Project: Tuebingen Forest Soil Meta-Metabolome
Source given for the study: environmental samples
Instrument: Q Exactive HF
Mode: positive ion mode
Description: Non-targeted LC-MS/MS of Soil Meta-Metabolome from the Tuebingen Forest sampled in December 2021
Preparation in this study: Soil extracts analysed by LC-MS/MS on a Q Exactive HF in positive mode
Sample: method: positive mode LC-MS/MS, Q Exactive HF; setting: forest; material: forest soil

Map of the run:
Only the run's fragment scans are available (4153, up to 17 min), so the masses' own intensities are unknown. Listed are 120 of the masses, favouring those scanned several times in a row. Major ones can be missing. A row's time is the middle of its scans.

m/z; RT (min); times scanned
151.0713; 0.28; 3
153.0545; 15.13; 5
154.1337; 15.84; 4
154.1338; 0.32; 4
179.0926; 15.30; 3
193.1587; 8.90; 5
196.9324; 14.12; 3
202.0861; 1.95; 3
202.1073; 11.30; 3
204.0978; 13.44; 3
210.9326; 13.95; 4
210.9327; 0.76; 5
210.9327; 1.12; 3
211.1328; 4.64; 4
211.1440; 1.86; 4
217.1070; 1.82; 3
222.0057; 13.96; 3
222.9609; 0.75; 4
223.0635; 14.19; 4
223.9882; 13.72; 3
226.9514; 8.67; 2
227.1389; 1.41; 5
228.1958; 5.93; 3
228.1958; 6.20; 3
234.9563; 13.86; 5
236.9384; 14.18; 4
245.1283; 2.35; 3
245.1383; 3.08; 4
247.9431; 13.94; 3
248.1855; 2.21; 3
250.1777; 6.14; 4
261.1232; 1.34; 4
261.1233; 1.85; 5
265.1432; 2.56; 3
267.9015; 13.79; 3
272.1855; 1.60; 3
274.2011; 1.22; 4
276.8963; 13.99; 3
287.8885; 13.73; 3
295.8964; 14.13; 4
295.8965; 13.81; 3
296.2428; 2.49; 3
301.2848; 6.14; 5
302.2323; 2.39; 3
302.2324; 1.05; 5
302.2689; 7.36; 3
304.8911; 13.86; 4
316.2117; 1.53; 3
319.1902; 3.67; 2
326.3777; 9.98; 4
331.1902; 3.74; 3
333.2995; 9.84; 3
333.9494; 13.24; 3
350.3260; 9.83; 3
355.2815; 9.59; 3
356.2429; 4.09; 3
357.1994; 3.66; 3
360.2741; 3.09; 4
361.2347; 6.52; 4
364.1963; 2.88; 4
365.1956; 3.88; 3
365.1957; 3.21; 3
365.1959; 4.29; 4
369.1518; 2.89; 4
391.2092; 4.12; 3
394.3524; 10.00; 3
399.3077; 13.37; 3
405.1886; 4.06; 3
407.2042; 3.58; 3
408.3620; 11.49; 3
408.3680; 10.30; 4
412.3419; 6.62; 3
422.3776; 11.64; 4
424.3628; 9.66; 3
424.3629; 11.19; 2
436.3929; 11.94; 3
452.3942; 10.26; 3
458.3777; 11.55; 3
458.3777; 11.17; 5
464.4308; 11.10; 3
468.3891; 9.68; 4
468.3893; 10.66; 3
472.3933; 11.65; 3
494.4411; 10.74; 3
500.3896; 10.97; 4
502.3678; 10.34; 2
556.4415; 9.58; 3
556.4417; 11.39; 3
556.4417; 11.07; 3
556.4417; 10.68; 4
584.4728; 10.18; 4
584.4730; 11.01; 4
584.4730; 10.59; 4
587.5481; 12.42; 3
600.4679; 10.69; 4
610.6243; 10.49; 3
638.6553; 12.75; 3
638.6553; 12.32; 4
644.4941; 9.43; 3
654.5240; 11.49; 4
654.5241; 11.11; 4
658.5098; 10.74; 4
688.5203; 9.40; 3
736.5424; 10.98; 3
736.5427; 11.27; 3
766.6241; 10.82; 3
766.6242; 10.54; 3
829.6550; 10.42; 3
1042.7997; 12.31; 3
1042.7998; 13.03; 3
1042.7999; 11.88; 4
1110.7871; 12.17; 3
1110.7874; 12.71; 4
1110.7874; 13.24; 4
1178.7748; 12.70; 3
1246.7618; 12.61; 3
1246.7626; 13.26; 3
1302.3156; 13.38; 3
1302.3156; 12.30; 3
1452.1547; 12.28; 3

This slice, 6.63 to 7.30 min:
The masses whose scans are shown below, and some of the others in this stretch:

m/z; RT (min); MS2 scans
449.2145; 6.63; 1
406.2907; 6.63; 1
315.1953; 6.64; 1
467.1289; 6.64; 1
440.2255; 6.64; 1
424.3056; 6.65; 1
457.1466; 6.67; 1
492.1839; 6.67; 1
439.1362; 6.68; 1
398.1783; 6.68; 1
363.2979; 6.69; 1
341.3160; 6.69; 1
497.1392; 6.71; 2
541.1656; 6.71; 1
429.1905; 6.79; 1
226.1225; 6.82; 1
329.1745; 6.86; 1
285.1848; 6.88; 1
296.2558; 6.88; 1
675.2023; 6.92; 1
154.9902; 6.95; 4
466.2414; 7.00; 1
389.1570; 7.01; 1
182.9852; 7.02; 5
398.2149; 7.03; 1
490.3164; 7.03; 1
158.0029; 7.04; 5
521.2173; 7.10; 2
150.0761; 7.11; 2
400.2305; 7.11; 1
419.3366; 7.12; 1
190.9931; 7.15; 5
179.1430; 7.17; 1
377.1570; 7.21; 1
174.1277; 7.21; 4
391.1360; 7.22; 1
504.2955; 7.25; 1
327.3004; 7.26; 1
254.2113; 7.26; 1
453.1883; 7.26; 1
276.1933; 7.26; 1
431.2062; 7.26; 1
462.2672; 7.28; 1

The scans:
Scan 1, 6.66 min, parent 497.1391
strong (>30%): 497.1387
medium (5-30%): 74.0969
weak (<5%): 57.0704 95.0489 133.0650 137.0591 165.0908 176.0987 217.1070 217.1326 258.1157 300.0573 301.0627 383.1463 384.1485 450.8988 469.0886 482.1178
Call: Fragments with one fitting formula: 95.0489 C6H7O+, 74.0969 C4H12N+, 57.0704 C4H9+. No confident formula. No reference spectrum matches.

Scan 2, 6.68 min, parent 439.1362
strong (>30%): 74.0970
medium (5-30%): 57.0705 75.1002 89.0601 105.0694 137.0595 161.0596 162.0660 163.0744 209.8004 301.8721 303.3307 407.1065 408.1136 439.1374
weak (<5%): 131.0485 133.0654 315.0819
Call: Fragments with one fitting formula: 89.0601 C4H9O2+, 74.0970 C4H12N+. No confident formula. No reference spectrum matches.

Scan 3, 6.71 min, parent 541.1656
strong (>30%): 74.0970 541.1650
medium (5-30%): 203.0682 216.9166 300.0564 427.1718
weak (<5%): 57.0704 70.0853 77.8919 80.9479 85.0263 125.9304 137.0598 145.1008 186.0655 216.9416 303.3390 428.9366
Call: Fragments with one fitting formula: 74.0970 C4H12N+, 57.0704 C4H9+. No confident formula. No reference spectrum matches.

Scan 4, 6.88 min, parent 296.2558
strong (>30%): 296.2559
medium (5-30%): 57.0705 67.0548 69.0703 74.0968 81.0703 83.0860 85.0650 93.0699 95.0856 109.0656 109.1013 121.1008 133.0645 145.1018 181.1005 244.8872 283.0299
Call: Composition C16H35NNaO2+; not identified further. Another ion of the same compound would help confirm this.
Assigned peaks: m/z 296.2559 C16H35NNaO2+ precursor; m/z 121.1008 C9H13+; m/z 109.1013 C8H13+; m/z 95.0856 C7H11+; m/z 93.0699 C7H9+; m/z 85.0650 C5H9O+; m/z 83.0860 C6H11+; m/z 81.0703 C6H9+; m/z 74.0968 C4H12N+; m/z 69.0703 C5H9+; m/z 67.0548 C5H7+; m/z 57.0705 C4H9+

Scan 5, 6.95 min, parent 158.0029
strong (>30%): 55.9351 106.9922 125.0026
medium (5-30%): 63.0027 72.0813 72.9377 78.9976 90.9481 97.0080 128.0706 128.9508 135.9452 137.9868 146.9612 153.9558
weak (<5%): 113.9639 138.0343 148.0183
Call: No confident formula. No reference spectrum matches.

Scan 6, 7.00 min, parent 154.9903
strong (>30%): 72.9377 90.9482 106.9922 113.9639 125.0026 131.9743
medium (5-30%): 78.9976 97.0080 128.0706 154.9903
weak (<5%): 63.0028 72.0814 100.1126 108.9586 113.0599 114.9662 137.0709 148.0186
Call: Probably not a sample metabolite as such: iron adduct ion, FeC4H7N2O+.

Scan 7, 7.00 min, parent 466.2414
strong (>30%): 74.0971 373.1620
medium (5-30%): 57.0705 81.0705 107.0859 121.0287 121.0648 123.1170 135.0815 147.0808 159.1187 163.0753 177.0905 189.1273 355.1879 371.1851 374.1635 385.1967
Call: Fragments with one fitting formula: 123.1170 C9H15+, 121.0648 C8H9O+, 107.0859 C8H11+, 81.0705 C6H9+, 74.0971 C4H12N+. No confident formula. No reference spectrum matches.

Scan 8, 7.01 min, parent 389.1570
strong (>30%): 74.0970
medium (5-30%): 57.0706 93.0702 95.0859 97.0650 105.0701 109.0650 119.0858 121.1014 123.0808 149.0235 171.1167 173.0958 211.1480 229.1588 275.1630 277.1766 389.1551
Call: Fragments with one fitting formula: 149.0235 C8H5O3+, 123.0808 C8H11O+, 121.1014 C9H13+, 119.0858 C9H11+, 109.0650 C7H9O+, 105.0701 C8H9+, 97.0650 C6H9O+, 95.0859 C7H11+, 93.0702 C7H9+, 74.0970 C4H12N+. Often a marker: 149.0235 (phthalate); isomers are possible. No confident formula. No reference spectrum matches.

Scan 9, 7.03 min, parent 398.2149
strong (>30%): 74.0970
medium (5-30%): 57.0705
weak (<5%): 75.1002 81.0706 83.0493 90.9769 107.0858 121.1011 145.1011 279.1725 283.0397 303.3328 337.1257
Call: Fragments with one fitting formula: 74.0970 C4H12N+. Candidate ion formulas, none certain: C18H33NNaO7+ 0.22; C24H32NO2S+ 0.11. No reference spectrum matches.

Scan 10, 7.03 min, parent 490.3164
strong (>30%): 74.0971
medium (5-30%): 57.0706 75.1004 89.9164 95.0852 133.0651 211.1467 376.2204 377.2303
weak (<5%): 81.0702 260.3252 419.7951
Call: Fragments with one fitting formula: 74.0971 C4H12N+. Candidate ion formulas, none certain: C28H44NO6+ 0.13. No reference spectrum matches.

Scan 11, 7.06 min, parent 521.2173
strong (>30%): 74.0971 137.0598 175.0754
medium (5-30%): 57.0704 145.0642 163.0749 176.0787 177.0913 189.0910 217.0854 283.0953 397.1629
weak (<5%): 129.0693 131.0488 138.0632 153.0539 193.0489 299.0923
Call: Fragments with one fitting formula: 74.0971 C4H12N+, 57.0704 C4H9+. No confident formula. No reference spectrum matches.

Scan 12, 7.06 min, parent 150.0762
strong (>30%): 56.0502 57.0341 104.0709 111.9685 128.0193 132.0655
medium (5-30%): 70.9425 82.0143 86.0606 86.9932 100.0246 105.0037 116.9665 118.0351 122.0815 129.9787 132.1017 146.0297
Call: Likely formula C5H11NO4 ([M+H]+, ion C5H12NO4+). Much of the strong signal is not assigned to this ion.

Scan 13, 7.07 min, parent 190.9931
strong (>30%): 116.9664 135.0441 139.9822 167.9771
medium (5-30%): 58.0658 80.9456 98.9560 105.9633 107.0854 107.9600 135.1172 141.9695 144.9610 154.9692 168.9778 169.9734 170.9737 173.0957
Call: Reads as inorganic or metal-containing ion.

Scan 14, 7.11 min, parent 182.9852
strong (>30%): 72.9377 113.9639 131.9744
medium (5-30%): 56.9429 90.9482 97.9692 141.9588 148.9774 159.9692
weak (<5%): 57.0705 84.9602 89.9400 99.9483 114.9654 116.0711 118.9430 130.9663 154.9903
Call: Reads as inorganic or metal-containing ion.

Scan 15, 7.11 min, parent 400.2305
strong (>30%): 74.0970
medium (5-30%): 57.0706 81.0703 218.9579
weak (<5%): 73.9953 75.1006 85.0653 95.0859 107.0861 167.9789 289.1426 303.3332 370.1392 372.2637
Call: Fragments with one fitting formula: 81.0703 C6H9+, 74.0970 C4H12N+. Candidate ion formulas, none certain: C18H35NNaO7+ 0.15; C24H34NO2S+ 0.13. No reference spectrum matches.

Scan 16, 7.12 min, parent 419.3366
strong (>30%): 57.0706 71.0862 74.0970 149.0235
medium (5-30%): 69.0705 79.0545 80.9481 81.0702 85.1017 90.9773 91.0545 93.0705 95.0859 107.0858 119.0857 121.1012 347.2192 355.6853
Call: Ion formula probably C22H44N4NaO2+. Another ion of the same compound would help confirm this.
Assigned peaks: m/z 121.1012 C9H13+; m/z 119.0857 C9H11+; m/z 107.0858 C8H11+; m/z 95.0859 C7H11+; m/z 93.0705 C7H9+; m/z 91.0545 C7H7+; m/z 85.1017 C6H13+; m/z 81.0702 C6H9+; m/z 79.0545 C6H7+; m/z 74.0970 C4H12N+; m/z 71.0862 C5H11+; m/z 69.0705 C5H9+; m/z 57.0706 C4H9+

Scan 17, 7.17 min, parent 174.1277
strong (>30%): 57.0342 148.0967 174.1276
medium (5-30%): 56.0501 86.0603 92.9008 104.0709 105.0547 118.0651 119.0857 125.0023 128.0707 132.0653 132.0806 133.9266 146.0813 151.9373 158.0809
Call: Ion formula probably C12H16N+. Much of the strong signal is not assigned to this ion.

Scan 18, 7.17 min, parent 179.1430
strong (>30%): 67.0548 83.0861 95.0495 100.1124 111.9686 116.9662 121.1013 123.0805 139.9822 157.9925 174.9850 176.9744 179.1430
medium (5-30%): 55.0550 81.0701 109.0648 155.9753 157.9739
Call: Composition C12H19O+; not identified further.

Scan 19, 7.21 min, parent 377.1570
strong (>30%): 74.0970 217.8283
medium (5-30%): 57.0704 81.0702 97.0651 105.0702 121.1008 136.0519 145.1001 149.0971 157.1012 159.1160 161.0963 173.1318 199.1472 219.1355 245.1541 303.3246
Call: Fragments with one fitting formula: 157.1012 C12H13+, 105.0702 C8H9+, 97.0651 C6H9O+, 81.0702 C6H9+, 74.0970 C4H12N+, 57.0704 C4H9+. No confident formula. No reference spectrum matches.

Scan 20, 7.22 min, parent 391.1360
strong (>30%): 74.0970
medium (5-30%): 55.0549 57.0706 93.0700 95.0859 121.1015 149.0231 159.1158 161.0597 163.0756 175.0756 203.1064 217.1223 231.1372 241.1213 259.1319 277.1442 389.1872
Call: Fragments with one fitting formula: 121.1015 C9H13+, 95.0859 C7H11+, 93.0700 C7H9+, 74.0970 C4H12N+. No confident formula. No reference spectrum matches.

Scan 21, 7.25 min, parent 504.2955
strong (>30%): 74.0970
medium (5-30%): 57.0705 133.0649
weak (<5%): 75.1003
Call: Fragments with one fitting formula: 133.0649 C9H9O+, 74.0970 C4H12N+. Candidate ion formulas, none certain: C28H42NO7+ 0.43. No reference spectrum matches.

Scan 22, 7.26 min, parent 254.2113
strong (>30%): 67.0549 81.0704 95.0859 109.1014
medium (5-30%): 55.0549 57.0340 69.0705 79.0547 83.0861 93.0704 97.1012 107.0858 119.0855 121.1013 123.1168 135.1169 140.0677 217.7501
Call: Composition C15H28NO2+; not identified further.
Assigned peaks: m/z 135.1169 C10H15+; m/z 123.1168 C9H15+; m/z 121.1013 C9H13+; m/z 119.0855 C9H11+; m/z 109.1014 C8H13+; m/z 107.0858 C8H11+; m/z 97.1012 C7H13+; m/z 95.0859 C7H11+; m/z 93.0704 C7H9+; m/z 83.0861 C6H11+; m/z 81.0704 C6H9+; m/z 79.0547 C6H7+; m/z 69.0705 C5H9+; m/z 67.0549 C5H7+; m/z 57.0340 C3H5O+; m/z 55.0549 C4H7+

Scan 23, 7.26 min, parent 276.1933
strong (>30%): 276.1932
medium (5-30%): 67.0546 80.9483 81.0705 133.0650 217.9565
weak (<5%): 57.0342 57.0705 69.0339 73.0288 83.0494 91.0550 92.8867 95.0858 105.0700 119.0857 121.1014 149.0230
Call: Composition C15H27NNaO2+; not identified further. Another ion of the same compound would help confirm this.
Assigned peaks: m/z 276.1932 C15H27NNaO2+ precursor; m/z 133.0650 C9H9O+; m/z 121.1014 C9H13+; m/z 119.0857 C9H11+; m/z 105.0700 C8H9+; m/z 95.0858 C7H11+; m/z 91.0550 C7H7+; m/z 83.0494 C5H7O+; m/z 81.0705 C6H9+; m/z 73.0288 C3H5O2+; m/z 69.0339 C4H5O+; m/z 67.0546 C5H7+; m/z 57.0705 C4H9+; m/z 57.0342 C3H5O+

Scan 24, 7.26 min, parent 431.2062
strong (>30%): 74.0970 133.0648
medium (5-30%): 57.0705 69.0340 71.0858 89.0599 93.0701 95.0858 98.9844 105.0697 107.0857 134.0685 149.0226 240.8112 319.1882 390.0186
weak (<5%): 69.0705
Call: Fragments with one fitting formula: 133.0648 C9H9O+, 107.0857 C8H11+, 95.0858 C7H11+, 93.0701 C7H9+, 89.0599 C4H9O2+, 74.0970 C4H12N+, 71.0858 C5H11+, 69.0340 C4H5O+, 57.0705 C4H9+. No confident formula. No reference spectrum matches.

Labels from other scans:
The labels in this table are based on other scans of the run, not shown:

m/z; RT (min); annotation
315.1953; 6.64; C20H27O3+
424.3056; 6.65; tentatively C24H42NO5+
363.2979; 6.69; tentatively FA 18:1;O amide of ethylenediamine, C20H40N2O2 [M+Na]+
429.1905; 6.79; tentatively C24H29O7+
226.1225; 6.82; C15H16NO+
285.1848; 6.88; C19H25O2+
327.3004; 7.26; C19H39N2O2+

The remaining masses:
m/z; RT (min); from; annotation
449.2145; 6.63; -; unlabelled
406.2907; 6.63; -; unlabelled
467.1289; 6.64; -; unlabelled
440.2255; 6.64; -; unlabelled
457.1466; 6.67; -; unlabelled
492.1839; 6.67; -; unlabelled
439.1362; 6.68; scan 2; unlabelled
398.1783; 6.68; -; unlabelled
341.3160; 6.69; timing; probably [M+H]+ of the molecule that gives 363.2979 (tentatively FA 18:1;O amide of ethylenediamine)
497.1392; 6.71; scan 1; unlabelled
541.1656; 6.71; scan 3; unlabelled
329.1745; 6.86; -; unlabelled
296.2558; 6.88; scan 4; probably C16H35NNaO2+
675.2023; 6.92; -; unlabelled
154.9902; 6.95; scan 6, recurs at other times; probably an iron adduct ion (perhaps background, or a peak's tail)
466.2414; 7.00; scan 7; unlabelled
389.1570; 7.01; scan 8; unlabelled
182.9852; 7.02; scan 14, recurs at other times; probably an inorganic or metal-containing ion (perhaps background, or a peak's tail)
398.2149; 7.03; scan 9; unlabelled
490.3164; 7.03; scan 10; unlabelled
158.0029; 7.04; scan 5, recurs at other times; unlabelled (perhaps background, or a peak's tail)
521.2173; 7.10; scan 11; unlabelled
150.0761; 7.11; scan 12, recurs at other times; probably C5H11NO4 [M+H]+ (the spectrum may be mixed) (perhaps background, or a peak's tail)
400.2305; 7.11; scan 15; unlabelled
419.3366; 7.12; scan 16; tentatively C22H44N4NaO2+
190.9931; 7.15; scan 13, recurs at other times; probably an inorganic or metal-containing ion (perhaps background, or a peak's tail)
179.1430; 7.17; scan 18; probably C12H19O+
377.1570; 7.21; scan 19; unlabelled
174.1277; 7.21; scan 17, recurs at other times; tentatively C12H16N+ (the spectrum may be mixed) (perhaps background, or a peak's tail)
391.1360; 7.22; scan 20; unlabelled
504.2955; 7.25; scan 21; unlabelled
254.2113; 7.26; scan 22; C15H28NO2+
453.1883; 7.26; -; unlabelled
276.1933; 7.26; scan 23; probably C15H27NNaO2+
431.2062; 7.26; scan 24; unlabelled
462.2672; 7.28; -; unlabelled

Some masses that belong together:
- At 6.69 min, 2 masses probably come from one molecule, tentatively FA 18:1;O amide of ethylenediamine (C20H40N2O2): 363.2979 [M+Na]+ and 341.3160 [M+H]+.